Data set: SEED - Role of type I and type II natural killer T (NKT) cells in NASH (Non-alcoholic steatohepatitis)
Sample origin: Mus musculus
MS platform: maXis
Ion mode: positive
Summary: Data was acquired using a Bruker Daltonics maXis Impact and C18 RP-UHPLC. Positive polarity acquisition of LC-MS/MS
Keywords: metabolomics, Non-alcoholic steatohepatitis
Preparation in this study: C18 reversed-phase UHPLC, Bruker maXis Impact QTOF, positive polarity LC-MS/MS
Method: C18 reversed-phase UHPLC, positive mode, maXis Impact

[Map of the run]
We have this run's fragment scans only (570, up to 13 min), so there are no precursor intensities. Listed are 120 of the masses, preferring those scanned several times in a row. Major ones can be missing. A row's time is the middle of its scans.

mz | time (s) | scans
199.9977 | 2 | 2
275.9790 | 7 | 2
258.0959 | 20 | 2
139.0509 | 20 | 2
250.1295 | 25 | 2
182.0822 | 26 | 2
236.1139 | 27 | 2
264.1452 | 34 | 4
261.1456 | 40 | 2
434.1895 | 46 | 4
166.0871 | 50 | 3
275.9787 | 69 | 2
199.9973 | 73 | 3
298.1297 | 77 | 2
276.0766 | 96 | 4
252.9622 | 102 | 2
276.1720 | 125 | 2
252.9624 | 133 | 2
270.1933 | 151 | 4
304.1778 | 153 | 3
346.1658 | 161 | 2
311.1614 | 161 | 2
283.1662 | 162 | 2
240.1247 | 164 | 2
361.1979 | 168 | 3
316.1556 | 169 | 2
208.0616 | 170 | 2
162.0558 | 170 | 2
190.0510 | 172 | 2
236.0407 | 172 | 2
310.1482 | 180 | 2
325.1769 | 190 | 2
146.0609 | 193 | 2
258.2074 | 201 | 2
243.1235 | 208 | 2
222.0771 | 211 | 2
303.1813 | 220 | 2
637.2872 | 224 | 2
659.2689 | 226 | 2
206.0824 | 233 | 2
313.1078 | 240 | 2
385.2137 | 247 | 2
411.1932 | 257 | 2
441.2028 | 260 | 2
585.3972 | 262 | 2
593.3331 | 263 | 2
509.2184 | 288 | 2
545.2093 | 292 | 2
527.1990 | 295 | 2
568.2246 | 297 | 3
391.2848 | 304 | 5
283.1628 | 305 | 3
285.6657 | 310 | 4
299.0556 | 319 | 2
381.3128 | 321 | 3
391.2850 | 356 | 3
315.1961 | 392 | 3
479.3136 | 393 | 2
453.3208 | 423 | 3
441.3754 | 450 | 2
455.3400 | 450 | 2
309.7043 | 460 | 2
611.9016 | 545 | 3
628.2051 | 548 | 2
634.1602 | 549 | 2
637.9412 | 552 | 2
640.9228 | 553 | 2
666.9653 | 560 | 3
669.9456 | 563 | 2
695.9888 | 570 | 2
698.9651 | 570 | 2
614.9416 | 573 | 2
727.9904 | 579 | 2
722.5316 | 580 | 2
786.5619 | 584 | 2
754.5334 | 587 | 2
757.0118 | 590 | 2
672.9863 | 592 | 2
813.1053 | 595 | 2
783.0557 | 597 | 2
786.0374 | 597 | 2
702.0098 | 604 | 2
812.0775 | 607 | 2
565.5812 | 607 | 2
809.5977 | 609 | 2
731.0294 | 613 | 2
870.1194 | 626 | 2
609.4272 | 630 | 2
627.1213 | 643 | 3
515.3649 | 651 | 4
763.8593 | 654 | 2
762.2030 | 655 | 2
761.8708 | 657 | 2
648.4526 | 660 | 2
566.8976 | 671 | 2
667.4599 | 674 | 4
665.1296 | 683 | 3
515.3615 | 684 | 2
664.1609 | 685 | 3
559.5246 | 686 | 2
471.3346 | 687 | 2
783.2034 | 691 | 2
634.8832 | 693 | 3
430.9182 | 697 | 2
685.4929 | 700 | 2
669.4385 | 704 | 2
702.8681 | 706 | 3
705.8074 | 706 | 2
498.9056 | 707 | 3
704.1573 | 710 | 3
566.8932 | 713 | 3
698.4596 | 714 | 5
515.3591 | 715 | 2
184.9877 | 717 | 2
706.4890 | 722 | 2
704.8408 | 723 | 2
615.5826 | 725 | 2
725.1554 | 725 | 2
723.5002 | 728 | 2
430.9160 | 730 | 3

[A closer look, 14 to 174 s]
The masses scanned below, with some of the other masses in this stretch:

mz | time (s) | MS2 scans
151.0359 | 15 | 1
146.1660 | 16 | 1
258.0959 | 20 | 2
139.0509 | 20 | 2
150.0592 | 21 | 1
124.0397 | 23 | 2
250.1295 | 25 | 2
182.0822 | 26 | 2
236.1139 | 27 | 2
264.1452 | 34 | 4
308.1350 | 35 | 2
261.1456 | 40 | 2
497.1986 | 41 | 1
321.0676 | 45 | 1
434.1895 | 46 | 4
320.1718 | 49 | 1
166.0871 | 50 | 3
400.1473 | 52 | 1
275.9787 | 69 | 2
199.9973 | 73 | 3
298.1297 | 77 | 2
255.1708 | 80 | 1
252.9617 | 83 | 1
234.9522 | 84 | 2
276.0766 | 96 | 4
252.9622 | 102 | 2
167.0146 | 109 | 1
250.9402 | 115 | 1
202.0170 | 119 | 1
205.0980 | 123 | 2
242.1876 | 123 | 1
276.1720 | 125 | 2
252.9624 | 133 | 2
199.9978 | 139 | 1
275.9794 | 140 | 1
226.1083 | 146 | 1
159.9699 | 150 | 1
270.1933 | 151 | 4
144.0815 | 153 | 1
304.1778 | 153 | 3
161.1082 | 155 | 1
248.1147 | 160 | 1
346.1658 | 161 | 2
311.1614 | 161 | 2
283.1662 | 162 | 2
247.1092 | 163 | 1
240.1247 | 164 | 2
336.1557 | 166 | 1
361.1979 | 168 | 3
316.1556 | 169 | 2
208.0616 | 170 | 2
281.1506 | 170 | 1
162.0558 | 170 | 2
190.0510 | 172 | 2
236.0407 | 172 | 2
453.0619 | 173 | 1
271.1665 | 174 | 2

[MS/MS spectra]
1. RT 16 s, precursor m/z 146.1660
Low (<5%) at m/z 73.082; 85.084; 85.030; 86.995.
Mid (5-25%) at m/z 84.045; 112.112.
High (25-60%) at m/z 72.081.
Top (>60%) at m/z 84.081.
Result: [M+H]+ of C7H19N3, probably spermidine, NCCCCNCCCN. Much of the strong signal is not assigned to this ion.

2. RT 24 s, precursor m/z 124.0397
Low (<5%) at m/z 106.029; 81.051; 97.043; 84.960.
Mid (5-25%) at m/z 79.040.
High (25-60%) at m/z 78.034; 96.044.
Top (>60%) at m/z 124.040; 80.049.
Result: The ion is C6H6NO2+. Class: Pyridines and derivatives.
Fragment ions: 124.040 C6H6NO2+ precursor; 106.029 C6H4NO+ (H2O lost); 96.044 C5H6NO+ (CO lost); 80.049 C5H6N+ (CO2 lost); 78.034 C5H4N+ (CH2O2 lost)

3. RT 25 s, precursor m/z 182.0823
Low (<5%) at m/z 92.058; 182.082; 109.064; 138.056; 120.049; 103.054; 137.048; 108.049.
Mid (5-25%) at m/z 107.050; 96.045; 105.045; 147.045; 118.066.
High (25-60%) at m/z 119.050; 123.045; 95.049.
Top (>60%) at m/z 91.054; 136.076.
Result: Level 2: Tyrosine | C9H11NO3 | [M+H]+ | NC(Cc1ccc(O)cc1)C(=O)O. (Carboxylic acids and derivatives).
Fragment ions: 182.082 C9H12NO3+ precursor; 147.045 C9H7O2+ (H2O + NH3 lost); 136.076 C8H10NO+ tyrosine immonium; 123.045 C7H7O2+ (C2H5NO lost); 119.050 C8H7O+ (CH5NO2 lost); 118.066 C8H8N+ (CH2O2 + H2O lost); 109.064 C7H9O+ (*Cc1ccc(O)cc1); 107.050 C7H7O+ hydroxybenzyl; 103.054 C8H7+ (CH5NO3 lost); 95.049 C6H7O+ (*c1ccc(O)cc1); 91.054 C7H7+ benzyl/tropylium

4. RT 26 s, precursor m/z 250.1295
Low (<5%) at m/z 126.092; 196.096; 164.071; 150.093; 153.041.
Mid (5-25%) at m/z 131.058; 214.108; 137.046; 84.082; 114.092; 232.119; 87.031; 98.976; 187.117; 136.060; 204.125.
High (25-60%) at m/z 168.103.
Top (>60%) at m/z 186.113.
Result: C10H20NO6+; most likely C10H19NO6 as [M+H]+. No structure assigned. Class: Carboxylic acids and derivatives.
Fragment ions: 232.119 C10H18NO5+ (H2O lost); 214.108 C10H16NO4+ (2 H2O lost); 204.125 C9H18NO4+ (CH2O2 lost); 196.096 C10H14NO3+ (3 H2O lost); 186.113 C9H16NO3+ (CH2O2 + H2O lost); 168.103 C9H14NO2+; 164.071 C9H10NO2+; 150.093 C9H12NO+; 137.046 C4H9O5+; 136.060 C4H10NO4+; 126.092 C7H12NO+; 114.092 C6H12NO+; 84.082 C5H10N+
Chance of each structure for C10H19NO6 [M+H]+: CC(C)C(NCC(=O)C(O)C(O)CO)C(=O)O 30%; O=C(O)CCCCNCC1(O)OCC(O)C1O 8%; something else 62%

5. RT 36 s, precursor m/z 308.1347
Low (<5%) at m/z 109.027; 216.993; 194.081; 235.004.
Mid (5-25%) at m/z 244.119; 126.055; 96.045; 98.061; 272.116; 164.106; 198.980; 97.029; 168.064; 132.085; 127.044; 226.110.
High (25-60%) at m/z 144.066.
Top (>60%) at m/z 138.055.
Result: C12H22NO8+; most likely C12H21NO8 as [M+H]+. No structure assigned. Class: Organooxygen compounds.
Fragment ions: 272.116 C12H18NO6+ (2 H2O lost); 244.119 C11H18NO5+ (CH2O2 + H2O lost); 226.110 C11H16NO4+; 144.066 C6H10NO3+; 138.055 C7H8NO2+; 126.055 C6H8NO2+; 98.061 C5H8NO+; 97.029 C5H5O2+; 96.045 C5H6NO+

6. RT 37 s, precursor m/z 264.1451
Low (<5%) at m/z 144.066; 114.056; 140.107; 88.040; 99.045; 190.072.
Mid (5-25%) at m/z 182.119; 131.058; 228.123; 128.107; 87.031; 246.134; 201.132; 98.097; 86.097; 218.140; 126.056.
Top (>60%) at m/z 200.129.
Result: Level 3: related to the [M+H]+ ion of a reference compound, CC(C)(C)C(N)C(=O)OCC(=O)C(O)C(O)C(O)CO, with -CH2O (-30.0106 Da). Likely C11H21NO6, observed as [M+H]+. Treat the relationship as a lead only.
Fragment ions: 246.134 C11H20NO5+ (H2O lost); 228.123 C11H18NO4+ (2 H2O lost); 218.140 C10H20NO4+ (CH2O2 lost); 200.129 C10H18NO3+ (CH2O2 + H2O lost); 182.119 C10H16NO2+; 140.107 C8H14NO+; 128.107 C7H14NO+; 126.056 C6H8NO2+; 98.097 C6H12N+; 86.097 C5H12N+

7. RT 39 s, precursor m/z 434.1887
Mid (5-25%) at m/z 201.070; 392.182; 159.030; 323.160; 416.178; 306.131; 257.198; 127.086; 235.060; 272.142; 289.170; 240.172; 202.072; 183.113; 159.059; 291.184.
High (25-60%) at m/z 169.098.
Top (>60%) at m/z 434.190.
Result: C17H32N5O4S2+; most likely C17H31N5O4S2 as [M+H]+. No structure assigned.
Fragment ions: 434.190 C17H32N5O4S2+ precursor; 416.178 C17H30N5O3S2+ (H2O lost); 392.182 C15H30N5O3S2+ (C2H2O lost); 323.160 C12H27N4O2S2+; 306.131 C12H24N3O2S2+; 289.170 C12H25N4O2S+; 257.198 C12H25N4O2+; 240.172 C12H22N3O2+; 183.113 C9H15N2O2+; 169.098 C8H13N2O2+; 159.059 C6H11N2OS+; 127.086 C6H11N2O+

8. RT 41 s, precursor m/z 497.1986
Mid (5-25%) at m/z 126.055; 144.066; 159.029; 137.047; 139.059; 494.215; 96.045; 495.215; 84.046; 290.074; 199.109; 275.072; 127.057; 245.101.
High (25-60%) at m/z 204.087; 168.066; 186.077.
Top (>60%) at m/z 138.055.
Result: Likely (NAG)(NAM)-None, CC(=O)NC1C(OC2C(CO)OC(O)C(NC(C)=O)C2OC(C)C(=O)O)OC(CO)C(O)C1O or a close isomer (C19H32N2O13, [M+H]+). Class: Organooxygen compounds.
Fragment ions: 290.074 C7H16NO11+; 275.072 C6H15N2O10+; 245.101 C6H17N2O8+; 204.087 C8H14NO5+; 199.109 C9H15N2O3+; 186.077 C8H12NO4+; 168.066 C8H10NO3+; 159.029 C6H7O5+; 144.066 C6H10NO3+; 138.055 C7H8NO2+; 126.055 C6H8NO2+; 96.045 C5H6NO+; 84.046 C4H6NO+
Chance of each structure for C19H32N2O13 [M+H]+: (NAG)(NAM)-None, CC(=O)NC1C(OC2C(CO)OC(O)C(NC(C)=O)C2OC(C)C(=O)O)OC(CO)C(O)C1O 23%; beta-MurNAc-(1->4)-GlcpNAc, CC(=O)NC1C(O)OC(CO)C(OC2OC(CO)C(O)C(OC(C)C(=O)O)C2NC(C)=O)C1O 15%; something else 62%

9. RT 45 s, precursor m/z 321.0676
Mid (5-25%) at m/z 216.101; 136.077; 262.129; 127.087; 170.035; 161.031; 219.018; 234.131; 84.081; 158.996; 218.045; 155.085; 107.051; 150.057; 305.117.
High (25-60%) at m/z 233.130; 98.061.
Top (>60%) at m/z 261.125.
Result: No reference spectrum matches. No formula scored well. Fragments with one fitting formula: 98.061 C5H8NO+, 84.081 C5H10N+.

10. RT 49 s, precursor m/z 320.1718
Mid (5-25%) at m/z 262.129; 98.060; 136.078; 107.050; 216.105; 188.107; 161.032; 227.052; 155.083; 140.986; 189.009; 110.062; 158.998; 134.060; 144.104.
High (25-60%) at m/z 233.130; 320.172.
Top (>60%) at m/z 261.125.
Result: [M+H]+ of C15H21N5O3; a weak lead is N=C(N)NCCCC1NC(=O)C(Cc2ccc(O)cc2)NC1=O or something close to it.
Fragment ions: 320.172 C15H22N5O3+ precursor; 261.125 C14H17N2O3+ (CH5N3 lost); 233.130 C13H17N2O2+ (C2H5N3O lost); 188.107 C12H14NO+; 155.083 C7H11N2O2+; 144.104 C7H14NO2+; 134.060 C8H8NO+; 110.062 C6H8NO+; 107.050 C7H7O+; 98.060 C5H8NO+

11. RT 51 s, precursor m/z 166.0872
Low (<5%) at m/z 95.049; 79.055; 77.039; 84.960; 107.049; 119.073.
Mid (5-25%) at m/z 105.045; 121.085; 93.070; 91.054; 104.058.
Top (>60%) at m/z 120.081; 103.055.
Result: Neutral formula C9H11NO2 ([M+H]+); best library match Phenylalanine, SMILES NC(Cc1ccccc1)C(=O)O. Compound class: Organic acids and derivatives > Carboxylic acids and derivatives.
Fragment ions: 120.081 C8H10N+ phenylalanine immonium; 103.055 C8H7+ (CH5NO2 lost); 95.049 C6H7O+ (C3H5NO lost); 93.070 C7H9+ (*Cc1ccccc1); 91.054 C7H7+ benzyl/tropylium; 79.055 C6H7+ (*c1ccccc1)

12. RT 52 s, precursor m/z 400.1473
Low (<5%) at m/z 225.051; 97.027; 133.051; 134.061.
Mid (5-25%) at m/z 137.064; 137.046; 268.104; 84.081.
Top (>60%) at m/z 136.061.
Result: [M+H]+ of C15H21N5O8; a weak lead is Nc1ncnc2c1ncn2C1OC(COC2OC(CO)C(O)C2O)C(O)C1O or something close to it. Class: Purine nucleosides.
Fragment ions: 225.051 C9H9N2O5+; 84.081 C5H10N+
Chance of each structure for C15H21N5O8 [M+H]+: Nc1ncnc2c1ncn2C1OC(COC2OC(CO)C(O)C2O)C(O)C1O 27%; Nc1ncnc2c1ncn2C1OC(CO)C(OC2OC(CO)C(O)C2O)C1O 18%; Nc1ncnc2c1ncn2C1OC(CO)C(O)C1OC1OC(CO)C(O)C1O 11%; Nc1ncnc2c1ncn2C1OC(COC2OCC(O)C(O)C2O)C(O)C1O 4%; OCC1OC(Nc2ncnc3c2ncn3C2OC(CO)C(O)C2O)C(O)C1O 4%; something else 36%

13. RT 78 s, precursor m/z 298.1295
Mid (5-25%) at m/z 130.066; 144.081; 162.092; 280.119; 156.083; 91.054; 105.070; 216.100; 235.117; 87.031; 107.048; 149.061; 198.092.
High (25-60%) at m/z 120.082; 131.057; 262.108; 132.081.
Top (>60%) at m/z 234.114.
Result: C14H20NO6+; most likely C14H19NO6 as [M+H]+. No structure assigned. Class: Carboxylic acids and derivatives.
Fragment ions: 280.119 C14H18NO5+ (H2O lost); 262.108 C14H16NO4+ (2 H2O lost); 234.114 C13H16NO3+ (CH2O2 + H2O lost); 198.092 C13H12NO+; 162.092 C10H12NO+; 149.061 C9H9O2+; 144.081 C10H10N+; 132.081 C9H10N+; 130.066 C9H8N+; 120.082 C8H10N+; 105.070 C8H9+; 91.054 C7H7+
Chance of each structure for C14H19NO6 [M+H]+: O=C(O)C(Cc1ccccc1)NCC1(O)OCC(O)C1O 28%; O=CC(NC(Cc1ccccc1)C(=O)O)C(O)C(O)CO (in silico) 5%; O=C(O)C(Cc1ccccc1)N=CC(O)C(O)C(O)CO (in silico) 3%; something else 64%

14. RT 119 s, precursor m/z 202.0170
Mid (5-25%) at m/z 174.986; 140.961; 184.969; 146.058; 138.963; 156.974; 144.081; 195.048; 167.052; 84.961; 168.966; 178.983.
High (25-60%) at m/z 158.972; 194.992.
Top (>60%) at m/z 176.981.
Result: Reads as inorganic or metal-containing ion.

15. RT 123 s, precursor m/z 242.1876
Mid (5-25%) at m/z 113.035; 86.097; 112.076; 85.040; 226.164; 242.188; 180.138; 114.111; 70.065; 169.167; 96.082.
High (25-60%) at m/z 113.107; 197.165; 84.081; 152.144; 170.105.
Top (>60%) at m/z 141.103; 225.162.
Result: C12H24N3O2+; most likely C12H23N3O2 as [M+H]+. No structure assigned. Class: Carboxylic acids and derivatives.
Fragment ions: 242.188 C12H24N3O2+ precursor; 225.162 C12H21N2O2+ (NH3 lost); 197.165 C11H21N2O+ (CH3NO lost); 180.138 C11H18NO+ (CH6N2O lost); 152.144 C10H18N+ (C2H6N2O2 lost); 141.103 C7H13N2O+; 113.107 C6H13N2+; 113.035 C4H5N2O2+; 112.076 C6H10NO+; 96.082 C6H10N+; 86.097 C5H12N+; 85.040 C3H5N2O+; 84.081 C5H10N+; 70.065 C4H8N+
Chance of each structure for C12H23N3O2 [M+H]+: 3-(4-aminobutyl)-6-(2-methylpropyl)piperazine-2,5-dione, CC(C)CC1NC(=O)C(CCCCN)NC1=O 27%; 3-(4-aminobutyl)-6-[(2S)-butan-2-yl]piperazine-2,5-dione, CCC(C)C1NC(=O)C(CCCCN)NC1=O (in silico) 8%; something else 65%

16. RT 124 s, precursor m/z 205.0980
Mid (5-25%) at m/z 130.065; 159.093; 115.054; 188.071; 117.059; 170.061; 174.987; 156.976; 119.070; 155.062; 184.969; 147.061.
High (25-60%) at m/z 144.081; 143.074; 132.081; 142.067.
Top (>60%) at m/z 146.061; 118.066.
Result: Tryptophan, C11H12N2O2, [M+H]+, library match (level 2). SMILES NC(Cc1c[nH]c2ccccc12)C(=O)O.
Fragment ions: 188.071 C11H10NO2+ (NH3 lost); 170.061 C11H8NO+ (H2O + NH3 lost); 159.093 C10H11N2+ tryptophan immonium; 146.061 C9H8NO+ (C2H5NO lost); 144.081 C10H10N+ (CH3NO2 lost); 142.067 C10H8N+ (CH5NO2 lost); 132.081 C9H10N+ (*Cc1c[nH]c2ccccc12); 130.065 C9H8N+ indolylmethyl (quinolinium); 118.066 C8H8N+ (*c1c[nH]c2ccccc12); 115.054 C9H7+ (C2H6N2O2 lost)

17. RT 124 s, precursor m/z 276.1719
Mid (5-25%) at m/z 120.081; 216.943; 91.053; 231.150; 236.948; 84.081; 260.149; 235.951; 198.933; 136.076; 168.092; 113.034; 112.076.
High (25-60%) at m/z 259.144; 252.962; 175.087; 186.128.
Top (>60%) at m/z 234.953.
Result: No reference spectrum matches. No formula scored well. Neutral losses: CH3NO to 231.150. Fragments with one fitting formula: 113.034 C4H5N2O2+, 84.081 C5H10N+.

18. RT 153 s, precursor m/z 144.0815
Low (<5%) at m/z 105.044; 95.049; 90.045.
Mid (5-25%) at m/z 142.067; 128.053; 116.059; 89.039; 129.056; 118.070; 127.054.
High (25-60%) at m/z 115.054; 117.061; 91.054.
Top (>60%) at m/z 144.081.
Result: The ion is C10H10N+. Class: Indoles and derivatives.
Fragment ions: 144.081 C10H10N+ precursor; 127.054 C10H7+ (NH3 lost); 115.054 C9H7+ (CH3N lost); 91.054 C7H7+ (C3H3N lost); 89.039 C7H5+ (C3H5N lost)

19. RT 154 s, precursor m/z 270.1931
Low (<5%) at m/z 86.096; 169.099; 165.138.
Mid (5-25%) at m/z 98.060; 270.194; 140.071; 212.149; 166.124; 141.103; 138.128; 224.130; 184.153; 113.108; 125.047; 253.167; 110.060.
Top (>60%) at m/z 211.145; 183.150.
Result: C12H24N5O2+; most likely C12H23N5O2 as [M+H]+. No structure assigned.
Fragment ions: 270.194 C12H24N5O2+ precursor; 253.167 C12H21N4O2+ (NH3 lost); 211.145 C11H19N2O2+ (CH5N3 lost); 183.150 C10H19N2O+ (C2H5N3O lost); 166.124 C10H16NO+; 141.103 C7H13N2O+; 140.071 C7H10NO2+; 138.128 C9H16N+; 113.108 C6H13N2+; 110.060 C6H8NO+; 98.060 C5H8NO+; 86.096 C5H12N+
Chance of each structure for C12H23N5O2 [M+H]+: cyclo(L-Leu-Arg), CC(C)CC1NC(=O)C(CCCNC(=N)N)NC1=O 44%; CCC(C)C1NC(=O)C(CCCNC(=N)N)NC1=O (in silico) 7%; something else 49%

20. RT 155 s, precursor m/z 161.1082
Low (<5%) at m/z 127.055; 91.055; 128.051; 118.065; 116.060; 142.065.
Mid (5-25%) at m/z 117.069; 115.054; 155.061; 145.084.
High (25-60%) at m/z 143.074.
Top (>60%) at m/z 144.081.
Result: [M+H]+ of C10H12N2, probably Tryptamine, NCCc1c[nH]c2ccccc12. Class: Indoles and derivatives.
Fragment ions: 144.081 C10H10N+ (NH3 lost); 117.069 C9H9+ (CH4N2 lost); 115.054 C9H7+ (CH6N2 lost)
Chance of each structure for C10H12N2 [M+H]+: Tryptamine, NCCc1c[nH]c2ccccc12 83%; something else 17%

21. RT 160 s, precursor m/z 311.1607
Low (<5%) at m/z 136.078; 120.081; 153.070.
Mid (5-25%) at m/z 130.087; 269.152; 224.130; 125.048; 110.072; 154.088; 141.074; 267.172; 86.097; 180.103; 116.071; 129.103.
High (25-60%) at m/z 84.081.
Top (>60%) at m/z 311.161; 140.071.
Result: C15H23N2O5+; most likely C15H22N2O5 as [M+H]+. No structure assigned.
Fragment ions: 311.161 C15H23N2O5+ precursor; 269.152 C13H21N2O4+ (C2H2O lost); 267.172 C14H23N2O3+ (CO2 lost); 224.130 C12H18NO3+ (C3H5NO2 lost); 180.103 C10H14NO2+; 154.088 C8H12NO2+; 153.070 C12H9+; 140.071 C7H10NO2+; 130.087 C6H12NO2+; 129.103 C6H13N2O+; 120.081 C8H10N+; 116.071 C5H10NO2+; 86.097 C5H12N+; 84.081 C5H10N+
Chance of each structure for C15H22N2O5 [M+H]+: COc1cn(CCCCC(NC(C)=O)C(=O)O)c(C)cc1=O (in silico) 7%; CCc1c(O)c(=O)ccn1CCCCC(NC(C)=O)C(=O)O (in silico) 3%; something else 90%

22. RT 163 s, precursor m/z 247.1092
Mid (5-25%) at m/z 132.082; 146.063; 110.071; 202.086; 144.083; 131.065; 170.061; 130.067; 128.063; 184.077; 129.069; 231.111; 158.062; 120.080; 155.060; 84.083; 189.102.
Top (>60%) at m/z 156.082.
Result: C13H15N2O3+; most likely C13H14N2O3 as [M+H]+. No structure assigned.
Fragment ions: 202.086 C12H12NO2+ (CH3NO lost); 189.102 C11H13N2O+ (C2H2O2 lost); 184.077 C12H10NO+ (CH5NO2 lost); 170.061 C11H8NO+ (C2H7NO2 lost); 158.062 C10H8NO+ (C3H7NO2 lost); 156.082 C11H10N+ (C2H5NO3 lost); 132.082 C9H10N+; 130.067 C9H8N+; 120.080 C8H10N+
Chance of each structure for C13H14N2O3 [M+H]+: O=C(O)C1Cc2c([nH]c3ccccc23)C(CO)N1 38%; 3-(2-acetyl-1H-indol-3-yl)-2-aminopropanoic acid, CC(=O)c1[nH]c2ccccc2c1CC(N)C(=O)O 4%; 3-(3-acetylindol-3-yl)-2-aminopropanoic acid, CC(=O)C1(CC(N)C(=O)O)C=Nc2ccccc21 3%; something else 55%

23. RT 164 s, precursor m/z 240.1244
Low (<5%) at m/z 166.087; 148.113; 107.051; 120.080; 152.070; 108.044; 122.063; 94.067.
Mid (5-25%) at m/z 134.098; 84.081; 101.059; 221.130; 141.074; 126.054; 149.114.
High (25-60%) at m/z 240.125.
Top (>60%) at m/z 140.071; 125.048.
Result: C12H18NO4+; most likely C12H17NO4 as [M+H]+. No structure assigned.
Fragment ions: 240.125 C12H18NO4+ precursor; 166.087 C9H12NO2+ (C3H6O2 lost); 148.113 C10H14N+ (C2H4O4 lost); 140.071 C7H10NO2+; 134.098 C9H12N+; 84.081 C5H10N+

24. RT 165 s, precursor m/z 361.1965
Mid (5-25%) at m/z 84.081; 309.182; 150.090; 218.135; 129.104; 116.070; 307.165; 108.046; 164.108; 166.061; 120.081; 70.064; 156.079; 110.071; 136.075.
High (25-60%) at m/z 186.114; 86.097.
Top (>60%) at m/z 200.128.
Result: Best ion formula, uncertain: C16H29N2O7+. A better scan would help confirm this.
Fragment ions: 307.165 C16H23N2O4+ (3 H2O lost); 200.128 C10H18NO3+; 186.114 C9H16NO3+; 164.108 C10H14NO+; 136.075 C8H10NO+; 120.081 C8H10N+; 116.070 C5H10NO2+; 108.046 C6H6NO+; 86.097 C5H12N+; 84.081 C5H10N+; 70.064 C4H8N+

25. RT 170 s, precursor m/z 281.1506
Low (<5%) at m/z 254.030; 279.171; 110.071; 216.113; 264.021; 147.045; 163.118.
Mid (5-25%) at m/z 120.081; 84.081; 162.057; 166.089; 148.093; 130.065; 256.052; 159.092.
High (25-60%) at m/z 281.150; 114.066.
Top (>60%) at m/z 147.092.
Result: [M+H]+ of C14H20N2O4; a weak lead is Tyrosyl-Valine, CC(C)C(NC(=O)C(N)Cc1ccc(O)cc1)C(=O)O or something close to it. Class: Carboxylic acids and derivatives. A better scan would help confirm this.
Fragment ions: 281.150 C14H21N2O4+ precursor; 159.092 C10H11N2+; 147.092 C9H11N2+; 147.045 C9H7O2+; 130.065 C9H8N+; 120.081 C8H10N+; 84.081 C5H10N+

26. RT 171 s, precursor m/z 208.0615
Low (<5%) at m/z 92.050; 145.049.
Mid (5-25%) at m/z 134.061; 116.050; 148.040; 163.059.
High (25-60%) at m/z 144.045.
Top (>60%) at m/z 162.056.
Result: C10H10NO4+; most likely C10H9NO4 as [M+H]+. No structure assigned. Class: Indoles and derivatives.
Fragment ions: 162.056 C9H8NO2+ (CH2O2 lost); 148.040 C8H6NO2+ (C2H4O2 lost); 144.045 C9H6NO+ (CH2O2 + H2O lost); 134.061 C8H8NO+ (C2H2O3 lost); 116.050 C8H6N+ (C2H4O4 lost)
Chance of each structure for C10H9NO4 [M+H]+: 2-(7-hydroxy-2-oxo-1,3-dihydroindol-3-yl)acetic acid, O=C(O)CC1C(=O)Nc2c(O)cccc21 14%; 2-(6-hydroxy-2-oxo-1,3-dihydroindol-3-yl)acetic acid, O=C(O)CC1C(=O)Nc2cc(O)ccc21 5%; 2-(5-hydroxy-2-oxo-1,3-dihydroindol-3-yl)acetic acid, O=C(O)CC1C(=O)Nc2ccc(O)cc21 (in silico) 3%; something else 78%

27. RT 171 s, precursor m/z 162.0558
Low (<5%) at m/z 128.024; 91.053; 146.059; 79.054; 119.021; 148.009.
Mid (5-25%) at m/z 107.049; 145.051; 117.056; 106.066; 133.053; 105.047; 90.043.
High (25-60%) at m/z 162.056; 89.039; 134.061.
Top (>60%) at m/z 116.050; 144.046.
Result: The ion is C9H8NO2+. Class: Quinolines and derivatives.
Fragment ions: 162.056 C9H8NO2+ precursor; 144.046 C9H6NO+ (H2O lost); 134.061 C8H8NO+ (CO lost); 116.050 C8H6N+ (CH2O2 lost); 107.049 C7H7O+ (C2HNO lost); 106.066 C7H8N+ (C2O2 lost); 91.053 C7H7+ (C2HNO2 lost); 89.039 C7H5+ (C2H3NO2 lost)

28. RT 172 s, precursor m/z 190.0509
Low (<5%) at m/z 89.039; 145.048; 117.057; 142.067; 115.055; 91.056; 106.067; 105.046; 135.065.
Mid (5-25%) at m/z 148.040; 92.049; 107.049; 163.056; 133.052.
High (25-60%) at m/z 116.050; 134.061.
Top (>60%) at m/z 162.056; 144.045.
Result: Appears at about the same time as scan 26, and together they fit one molecule, C10H9NO4, as [M+H]+ there and [M+H-H2O]+ here. That would make the ion C10H8NO3+.
Fragment ions: 162.056 C9H8NO2+ (CO lost); 148.040 C8H6NO2+ (C2H2O lost); 144.045 C9H6NO+ (CH2O2 lost); 134.061 C8H8NO+ (C2O2 lost); 116.050 C8H6N+ (C2H2O3 lost); 107.049 C7H7O+ (C3HNO2 lost); 92.049 C6H6N+ (C4H2O3 lost); 89.039 C7H5+

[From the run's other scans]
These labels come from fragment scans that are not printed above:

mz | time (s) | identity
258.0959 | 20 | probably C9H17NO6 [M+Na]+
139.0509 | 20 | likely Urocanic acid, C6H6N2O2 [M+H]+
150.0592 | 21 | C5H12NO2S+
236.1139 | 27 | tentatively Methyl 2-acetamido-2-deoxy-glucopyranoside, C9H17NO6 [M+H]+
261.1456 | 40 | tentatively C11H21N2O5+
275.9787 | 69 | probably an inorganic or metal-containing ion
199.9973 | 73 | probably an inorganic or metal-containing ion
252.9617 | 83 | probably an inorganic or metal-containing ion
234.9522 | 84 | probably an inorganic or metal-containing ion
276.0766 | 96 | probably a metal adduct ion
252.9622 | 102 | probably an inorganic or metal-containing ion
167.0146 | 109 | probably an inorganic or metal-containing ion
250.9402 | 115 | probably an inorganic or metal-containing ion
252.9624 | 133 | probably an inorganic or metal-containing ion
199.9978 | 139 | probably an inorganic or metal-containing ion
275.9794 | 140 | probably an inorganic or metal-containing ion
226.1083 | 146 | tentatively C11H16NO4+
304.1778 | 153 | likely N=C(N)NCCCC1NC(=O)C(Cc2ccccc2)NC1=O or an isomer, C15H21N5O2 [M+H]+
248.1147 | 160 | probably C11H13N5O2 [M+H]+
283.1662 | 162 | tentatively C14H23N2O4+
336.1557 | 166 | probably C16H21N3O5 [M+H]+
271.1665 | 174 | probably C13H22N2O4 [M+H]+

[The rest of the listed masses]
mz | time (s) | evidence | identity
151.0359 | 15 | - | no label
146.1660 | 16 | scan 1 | likely spermidine, C7H19N3 [M+H]+ (the spectrum may be mixed)
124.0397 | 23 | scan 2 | C6H6NO2+
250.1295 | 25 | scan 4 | probably C10H19NO6 [M+H]+
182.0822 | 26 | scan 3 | putatively Tyrosine, C9H11NO3 [M+H]+
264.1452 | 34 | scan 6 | probably C11H21NO6 [M+H]+
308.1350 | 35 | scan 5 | probably C12H21NO8 [M+H]+
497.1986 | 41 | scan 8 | likely (NAG)(NAM)-None or an isomer, C19H32N2O13 [M+H]+
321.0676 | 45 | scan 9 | no label
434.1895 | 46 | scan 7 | probably C17H31N5O4S2 [M+H]+
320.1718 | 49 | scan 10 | tentatively N=C(N)NCCCC1NC(=O)C(Cc2ccc(O)cc2)NC1=O or an isomer, C15H21N5O3 [M+H]+
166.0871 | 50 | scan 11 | putatively Phenylalanine, C9H11NO2 [M+H]+
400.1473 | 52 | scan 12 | tentatively Nc1ncnc2c1ncn2C1OC(COC2OC(CO)C(O)C2O)C(O)C1O or an isomer, C15H21N5O8 [M+H]+
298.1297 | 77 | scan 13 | probably C14H19NO6 [M+H]+
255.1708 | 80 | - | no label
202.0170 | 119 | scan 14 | probably an inorganic or metal-containing ion
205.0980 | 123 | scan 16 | putatively Tryptophan, C11H12N2O2 [M+H]+
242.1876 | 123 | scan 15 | probably C12H23N3O2 [M+H]+
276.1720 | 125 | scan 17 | no label
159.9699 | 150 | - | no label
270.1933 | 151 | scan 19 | probably C12H23N5O2 [M+H]+
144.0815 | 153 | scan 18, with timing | probably [M+H-NH3]+ of the molecule that gives 161.1082 (likely Tryptamine)
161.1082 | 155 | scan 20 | likely Tryptamine, C10H12N2 [M+H]+
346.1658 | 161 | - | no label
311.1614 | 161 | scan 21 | probably C15H22N2O5 [M+H]+
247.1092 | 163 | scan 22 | probably C13H14N2O3 [M+H]+
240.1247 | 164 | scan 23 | probably C12H17NO4 [M+H]+
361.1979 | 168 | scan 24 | tentatively C16H29N2O7+
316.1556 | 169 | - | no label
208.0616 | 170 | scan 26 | probably C10H9NO4 [M+H]+
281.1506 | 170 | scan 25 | tentatively Tyrosyl-Valine or an isomer, C14H20N2O4 [M+H]+
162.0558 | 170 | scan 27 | C9H8NO2+
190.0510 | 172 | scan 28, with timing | probably [M+H-H2O]+ of the molecule that gives 208.0616 (C10H9NO4)
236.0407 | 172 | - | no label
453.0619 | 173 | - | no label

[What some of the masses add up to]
- At 155 s, 2 masses probably come from one molecule, likely Tryptamine (C10H12N2): 161.1082 [M+H]+ and 144.0815 [M+H-NH3]+.
- At 170 s, 2 masses probably come from one molecule, C10H9NO4: 208.0616 [M+H]+ and 190.0510 [M+H-H2O]+.